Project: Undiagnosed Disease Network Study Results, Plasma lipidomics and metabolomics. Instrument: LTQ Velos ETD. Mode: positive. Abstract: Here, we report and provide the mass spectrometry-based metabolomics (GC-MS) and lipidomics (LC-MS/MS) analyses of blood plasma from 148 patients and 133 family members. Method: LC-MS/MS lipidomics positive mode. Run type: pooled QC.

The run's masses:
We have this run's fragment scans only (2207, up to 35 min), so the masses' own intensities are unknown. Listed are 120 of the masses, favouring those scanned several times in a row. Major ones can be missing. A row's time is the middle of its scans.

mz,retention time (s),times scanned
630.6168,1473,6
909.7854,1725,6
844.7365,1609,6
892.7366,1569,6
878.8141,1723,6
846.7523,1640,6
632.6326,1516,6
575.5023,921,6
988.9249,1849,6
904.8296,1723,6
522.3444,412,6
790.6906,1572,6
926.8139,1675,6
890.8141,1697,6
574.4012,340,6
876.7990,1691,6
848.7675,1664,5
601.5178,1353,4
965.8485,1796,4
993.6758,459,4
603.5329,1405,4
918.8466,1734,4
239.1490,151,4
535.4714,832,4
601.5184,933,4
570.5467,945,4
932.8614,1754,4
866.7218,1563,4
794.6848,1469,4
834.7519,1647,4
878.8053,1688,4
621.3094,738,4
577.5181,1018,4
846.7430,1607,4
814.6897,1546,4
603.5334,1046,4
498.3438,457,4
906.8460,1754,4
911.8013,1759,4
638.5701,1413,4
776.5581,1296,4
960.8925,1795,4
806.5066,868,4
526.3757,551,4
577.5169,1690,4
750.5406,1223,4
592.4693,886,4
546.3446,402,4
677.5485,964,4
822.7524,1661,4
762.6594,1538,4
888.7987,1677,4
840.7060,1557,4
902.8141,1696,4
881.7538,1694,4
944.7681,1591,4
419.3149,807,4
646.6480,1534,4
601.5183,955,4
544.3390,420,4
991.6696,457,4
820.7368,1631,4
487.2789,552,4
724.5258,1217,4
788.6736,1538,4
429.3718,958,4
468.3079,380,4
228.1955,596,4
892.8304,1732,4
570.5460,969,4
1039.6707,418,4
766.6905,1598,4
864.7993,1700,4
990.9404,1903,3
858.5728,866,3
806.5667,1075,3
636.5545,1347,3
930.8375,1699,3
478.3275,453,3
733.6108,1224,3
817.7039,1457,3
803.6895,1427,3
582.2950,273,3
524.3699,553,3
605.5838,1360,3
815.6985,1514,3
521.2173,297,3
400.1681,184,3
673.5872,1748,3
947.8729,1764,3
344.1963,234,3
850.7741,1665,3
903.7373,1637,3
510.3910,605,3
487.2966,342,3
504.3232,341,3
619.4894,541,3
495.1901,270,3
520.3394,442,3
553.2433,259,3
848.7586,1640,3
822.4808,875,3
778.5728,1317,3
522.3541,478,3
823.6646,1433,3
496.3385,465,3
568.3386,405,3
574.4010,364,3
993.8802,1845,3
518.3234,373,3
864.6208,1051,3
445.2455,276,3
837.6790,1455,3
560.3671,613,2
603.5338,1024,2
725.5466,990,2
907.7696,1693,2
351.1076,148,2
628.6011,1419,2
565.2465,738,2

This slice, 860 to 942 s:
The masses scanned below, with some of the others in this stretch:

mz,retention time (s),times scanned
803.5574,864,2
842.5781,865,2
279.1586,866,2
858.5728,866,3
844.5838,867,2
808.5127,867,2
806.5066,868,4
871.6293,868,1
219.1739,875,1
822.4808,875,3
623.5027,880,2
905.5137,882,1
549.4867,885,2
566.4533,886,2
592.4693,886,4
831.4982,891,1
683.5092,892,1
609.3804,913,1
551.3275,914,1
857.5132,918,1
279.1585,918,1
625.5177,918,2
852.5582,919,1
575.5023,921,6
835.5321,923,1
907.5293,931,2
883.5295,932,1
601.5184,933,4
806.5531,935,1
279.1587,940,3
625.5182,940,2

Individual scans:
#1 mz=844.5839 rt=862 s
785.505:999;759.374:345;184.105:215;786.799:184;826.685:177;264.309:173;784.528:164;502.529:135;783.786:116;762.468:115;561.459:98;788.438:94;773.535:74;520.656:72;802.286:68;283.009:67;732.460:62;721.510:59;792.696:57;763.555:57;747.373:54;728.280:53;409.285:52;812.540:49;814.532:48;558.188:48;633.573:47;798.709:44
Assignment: Best ion formula, uncertain: C49H83NO8P+. A better scan would help confirm this.

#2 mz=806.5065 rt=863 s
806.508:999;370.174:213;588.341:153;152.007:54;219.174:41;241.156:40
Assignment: [M+Na]+ of C48H69N3O6; a weak lead is CC(C)Cc1cc(Cn2c(=O)n(Cc3cc(CC(C)C)c(O)c(C(C)(C)C)c3)c(=O)n(Cc3cc(CC(C)C)c(O)c(C(C)(C)C)c3)c2=O)cc(C(C)(C)C)c1O or something close to it. (p = 0.51). Class: Benzene and substituted derivatives.
Peaks: 152.007 C3H3N3NaO3+ | 219.174 C15H23O+ | 241.156 C15H22NaO+ | 370.174 C18H25N3NaO4+ | 806.508 C48H69N3NaO6+ precursor

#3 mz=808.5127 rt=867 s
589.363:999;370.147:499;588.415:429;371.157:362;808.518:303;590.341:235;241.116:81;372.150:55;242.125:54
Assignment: Best ion formula, uncertain: C48H69N3NaO6+. The selected precursor is its M+2 isotope peak. (p = 0.69)

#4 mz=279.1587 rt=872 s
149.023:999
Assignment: Likely formula C16H22O4 ([M+H]+, ion C16H23O4+). (p = 0.77). Class: Benzene and substituted derivatives.
Peaks: 149.023 C8H5O3+
Candidates for C16H22O4 [M+H]+, with the chance of each: Dibutyl phthalate, CCCCOC(=O)c1ccccc1C(=O)OCCCC 27% | Diisobutyl phthalate, CC(C)COC(=O)c1ccccc1C(=O)OCC(C)C 8% | Octyl hydrogen phthalate, CCCCCCCCOC(=O)c1ccccc1C(=O)O 7% | none of these 58%

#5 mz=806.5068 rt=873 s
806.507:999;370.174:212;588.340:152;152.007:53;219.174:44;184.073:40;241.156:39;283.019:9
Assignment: [M+Na]+ of C48H69N3O6; a weak lead is CC(C)Cc1cc(Cn2c(=O)n(Cc3cc(CC(C)C)c(O)c(C(C)(C)C)c3)c(=O)n(Cc3cc(CC(C)C)c(O)c(C(C)(C)C)c3)c2=O)cc(C(C)(C)C)c1O or something close to it. (p = 0.51). Class: Benzene and substituted derivatives.
Peaks: 152.007 C3H3N3NaO3+ | 219.174 C15H23O+ | 241.156 C15H22NaO+ | 370.174 C18H25N3NaO4+ | 588.340 C33H47N3NaO5+ | 806.507 C48H69N3NaO6+ precursor

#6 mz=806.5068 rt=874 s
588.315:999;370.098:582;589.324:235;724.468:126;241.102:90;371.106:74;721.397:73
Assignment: Likely formula C48H69N3O6 ([M+Na]+, ion C48H69N3NaO6+). (p = 0.75). Class: Benzene and substituted derivatives. A better scan would help confirm this.
Peaks: 241.102 C19H13+ | 371.106 C27H15O2+ | 588.315 C33H45N2NaO6+• | 589.324 C33H46N2NaO6+

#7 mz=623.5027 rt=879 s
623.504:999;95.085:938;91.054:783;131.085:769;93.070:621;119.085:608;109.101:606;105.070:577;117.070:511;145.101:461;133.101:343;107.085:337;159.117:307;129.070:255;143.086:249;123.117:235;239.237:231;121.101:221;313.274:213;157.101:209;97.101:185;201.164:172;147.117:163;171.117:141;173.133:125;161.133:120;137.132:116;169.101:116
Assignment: Ion formula C41H67O4+; adduct and structure open. (p = 0.98). Class: Glycerolipids.
Peaks: 91.054 C7H7+ | 93.070 C7H9+ | 95.085 C7H11+ | 97.101 C7H13+ | 105.070 C8H9+ | 107.085 C8H11+ | 109.101 C8H13+ | 117.070 C9H9+ | 119.085 C9H11+ | 121.101 C9H13+ | 123.117 C9H15+ | 129.070 C10H9+ | 131.085 C10H11+ | 133.101 C10H13+ | 137.132 C10H17+ | 143.086 C11H11+ | 145.101 C11H13+ | 147.117 C11H15+ | 157.101 C12H13+ | 159.117 C12H15+ | 161.133 C12H17+ | 169.101 C13H13+ | 171.117 C13H15+ | 173.133 C13H17+ | 201.164 C15H21+ | 239.237 C16H31O+ | 313.274 C19H37O3+ | 623.504 C41H67O4+ precursor

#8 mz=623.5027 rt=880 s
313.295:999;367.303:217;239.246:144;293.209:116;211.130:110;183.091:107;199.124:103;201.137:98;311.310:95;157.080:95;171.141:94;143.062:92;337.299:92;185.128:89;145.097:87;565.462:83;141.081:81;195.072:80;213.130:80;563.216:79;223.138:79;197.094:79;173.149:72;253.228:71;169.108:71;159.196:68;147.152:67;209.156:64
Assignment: Ion formula C41H67O4+; adduct and structure open. A better scan would help confirm this. Some main peaks are unassigned, so the spectrum may be mixed.

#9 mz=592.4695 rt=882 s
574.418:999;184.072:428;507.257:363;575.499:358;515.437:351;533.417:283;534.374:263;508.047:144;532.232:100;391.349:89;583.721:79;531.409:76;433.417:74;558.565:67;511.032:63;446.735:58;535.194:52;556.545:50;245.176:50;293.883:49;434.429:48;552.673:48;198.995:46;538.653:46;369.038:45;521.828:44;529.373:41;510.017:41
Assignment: Ion formula C32H67NO6P+; adduct and structure open. A better scan would help confirm this. Some main peaks are unassigned, so the spectrum may be mixed.

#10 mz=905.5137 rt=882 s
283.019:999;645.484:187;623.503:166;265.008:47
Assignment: Lipid PI 38:6 (C47H79O13P, [M+Na]+); chains and positions are not fixed. (p = 0.98).
Peaks: 265.008 C6H11NaO8P+ | 283.019 C6H13NaO9P+

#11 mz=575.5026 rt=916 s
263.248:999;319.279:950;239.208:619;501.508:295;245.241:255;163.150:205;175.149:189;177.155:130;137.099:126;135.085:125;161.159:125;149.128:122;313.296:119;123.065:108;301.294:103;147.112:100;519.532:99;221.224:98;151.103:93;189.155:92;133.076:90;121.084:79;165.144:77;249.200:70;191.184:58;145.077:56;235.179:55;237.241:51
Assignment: Ion formula C37H67O4+; adduct and structure open. A better scan would help confirm this. Some main peaks are unassigned, so the spectrum may be mixed.

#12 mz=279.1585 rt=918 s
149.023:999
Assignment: Likely formula C16H22O4 ([M+H]+, ion C16H23O4+). (p = 0.77). Class: Benzene and substituted derivatives.
Peaks: 149.023 C8H5O3+
Candidates for C16H22O4 [M+H]+, with the chance of each: Dibutyl phthalate, CCCCOC(=O)c1ccccc1C(=O)OCCCC 27% | Diisobutyl phthalate, CC(C)COC(=O)c1ccccc1C(=O)OCC(C)C 6% | Octyl hydrogen phthalate, CCCCCCCCOC(=O)c1ccccc1C(=O)O 5% | none of these 62%

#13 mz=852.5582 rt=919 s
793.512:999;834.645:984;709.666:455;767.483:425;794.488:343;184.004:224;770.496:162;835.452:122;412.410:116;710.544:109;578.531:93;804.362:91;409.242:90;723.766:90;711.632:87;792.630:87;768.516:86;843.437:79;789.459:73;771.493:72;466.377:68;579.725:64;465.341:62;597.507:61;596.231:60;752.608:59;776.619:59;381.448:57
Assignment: Best ion formula, uncertain: C48H79NNaO10+. Another ion of the same compound would help confirm this.

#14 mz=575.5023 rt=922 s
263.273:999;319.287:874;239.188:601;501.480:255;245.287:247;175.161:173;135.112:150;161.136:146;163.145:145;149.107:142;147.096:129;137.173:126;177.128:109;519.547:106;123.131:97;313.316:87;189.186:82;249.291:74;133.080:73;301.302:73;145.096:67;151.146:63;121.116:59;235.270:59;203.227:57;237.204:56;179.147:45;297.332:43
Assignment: Best ion formula, uncertain: C37H67O4+. Some main peaks are unassigned, so the spectrum may be mixed.

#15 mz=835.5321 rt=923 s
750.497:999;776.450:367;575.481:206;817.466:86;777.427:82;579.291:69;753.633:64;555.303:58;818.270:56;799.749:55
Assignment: Best ion formula, uncertain: C43H80O13P+. A better scan would help confirm this.

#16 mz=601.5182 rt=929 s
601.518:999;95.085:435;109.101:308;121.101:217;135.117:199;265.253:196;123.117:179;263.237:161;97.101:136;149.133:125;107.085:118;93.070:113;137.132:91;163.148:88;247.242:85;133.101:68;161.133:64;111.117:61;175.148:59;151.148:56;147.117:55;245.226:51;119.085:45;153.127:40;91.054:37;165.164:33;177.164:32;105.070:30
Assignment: Best ion formula, uncertain: C39H69O4+. (p = 0.85).
Peaks: 91.054 C7H7+ | 93.070 C7H9+ | 95.085 C7H11+ | 97.101 C7H13+ | 105.070 C8H9+ | 107.085 C8H11+ | 109.101 C8H13+ | 111.117 C8H15+ | 119.085 C9H11+ | 121.101 C9H13+ | 123.117 C9H15+ | 133.101 C10H13+ | 135.117 C10H15+ | 137.132 C10H17+ | 147.117 C11H15+ | 149.133 C11H17+ | 151.148 C11H19+ | 153.127 C10H17O+ | 161.133 C12H17+ | 163.148 C12H19+ | 165.164 C12H21+ | 175.148 C13H19+ | 177.164 C13H21+ | 245.226 C18H29+ | 247.242 C18H31+ | 263.237 C18H31O+ | 265.253 C18H33O+ | 601.518 C39H69O4+ precursor

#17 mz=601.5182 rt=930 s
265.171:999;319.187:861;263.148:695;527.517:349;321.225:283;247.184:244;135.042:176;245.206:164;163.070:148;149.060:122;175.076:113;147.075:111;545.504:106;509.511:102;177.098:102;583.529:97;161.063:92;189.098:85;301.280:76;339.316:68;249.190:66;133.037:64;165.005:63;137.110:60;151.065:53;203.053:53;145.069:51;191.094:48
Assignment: Best ion formula, uncertain: C39H69O4+. A better scan would help confirm this. Some main peaks are unassigned, so the spectrum may be mixed.

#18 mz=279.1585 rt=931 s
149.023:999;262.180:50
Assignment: Likely formula C16H22O4 ([M+H]+, ion C16H23O4+). (p = 0.98). Class: Benzene and substituted derivatives.
Peaks: 149.023 C8H5O3+

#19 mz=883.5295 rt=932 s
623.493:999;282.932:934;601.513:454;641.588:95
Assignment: Best ion formula, uncertain: C47H80O13P+. A better scan would help confirm this.

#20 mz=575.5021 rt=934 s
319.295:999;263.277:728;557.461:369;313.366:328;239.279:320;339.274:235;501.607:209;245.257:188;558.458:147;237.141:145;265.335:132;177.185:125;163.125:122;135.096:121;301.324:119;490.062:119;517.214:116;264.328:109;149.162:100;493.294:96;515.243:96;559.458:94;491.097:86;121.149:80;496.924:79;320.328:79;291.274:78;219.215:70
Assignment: Ion formula C37H67O4+; adduct and structure open. A better scan would help confirm this. Some main peaks are unassigned, so the spectrum may be mixed.

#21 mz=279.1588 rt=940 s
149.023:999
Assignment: Likely formula C16H22O4 ([M+H]+, ion C16H23O4+). (p = 0.72). Class: Benzene and substituted derivatives. A better scan would help confirm this.
Peaks: 149.023 C8H5O3+
Candidates for C16H22O4 [M+H]+, with the chance of each: Dibutyl phthalate, CCCCOC(=O)c1ccccc1C(=O)OCCCC 25% | Diisobutyl phthalate, CC(C)COC(=O)c1ccccc1C(=O)OCC(C)C 6% | Octyl hydrogen phthalate, CCCCCCCCOC(=O)c1ccccc1C(=O)O 5% | none of these 64%

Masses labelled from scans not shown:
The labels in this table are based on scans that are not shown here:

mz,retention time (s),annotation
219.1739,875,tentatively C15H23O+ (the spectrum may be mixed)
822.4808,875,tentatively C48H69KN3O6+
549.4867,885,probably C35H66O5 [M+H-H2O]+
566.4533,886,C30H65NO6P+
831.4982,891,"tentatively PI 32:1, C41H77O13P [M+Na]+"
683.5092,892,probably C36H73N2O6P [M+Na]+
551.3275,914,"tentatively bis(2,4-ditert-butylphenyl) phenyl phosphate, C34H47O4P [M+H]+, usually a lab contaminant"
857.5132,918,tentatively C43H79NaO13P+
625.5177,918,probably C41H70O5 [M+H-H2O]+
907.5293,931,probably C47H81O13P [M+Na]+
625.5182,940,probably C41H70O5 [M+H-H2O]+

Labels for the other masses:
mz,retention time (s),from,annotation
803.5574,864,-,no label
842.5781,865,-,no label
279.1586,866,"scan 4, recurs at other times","probably C16H22O4 [M+H]+ (perhaps background, or a peak's tail)"
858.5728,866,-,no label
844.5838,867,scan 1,tentatively C49H83NO8P+
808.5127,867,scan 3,perhaps an isotope peak of C48H69N3NaO6+
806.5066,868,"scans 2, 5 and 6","tentatively CC(C)Cc1cc(Cn2c(=O)n(Cc3cc(CC(C)C)c(O)c(C(C)(C)C)c3)c(=O)n(Cc3cc(CC(C)C)c(O)c(C(C)(C)C)c3)c2=O)cc(C(C)(C)C)c1O or an isomer, C48H69N3O6 [M+Na]+, usually a lab contaminant"
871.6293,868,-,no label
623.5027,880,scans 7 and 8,C41H67O4+
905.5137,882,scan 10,"PI 38:6, C47H79O13P [M+Na]+"
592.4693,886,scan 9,probably C32H67NO6P+ (the spectrum may be mixed)
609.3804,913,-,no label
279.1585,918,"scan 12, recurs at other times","probably C16H22O4 [M+H]+ (perhaps background, or a peak's tail)"
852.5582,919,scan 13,tentatively C48H79NNaO10+
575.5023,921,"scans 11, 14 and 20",probably C37H67O4+ (the spectrum may be mixed)
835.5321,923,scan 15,tentatively C43H80O13P+
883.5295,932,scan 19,tentatively C47H80O13P+
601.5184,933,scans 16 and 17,tentatively C39H69O4+
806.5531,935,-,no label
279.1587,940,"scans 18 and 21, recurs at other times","probably C16H22O4 [M+H]+ (perhaps background, or a peak's tail)"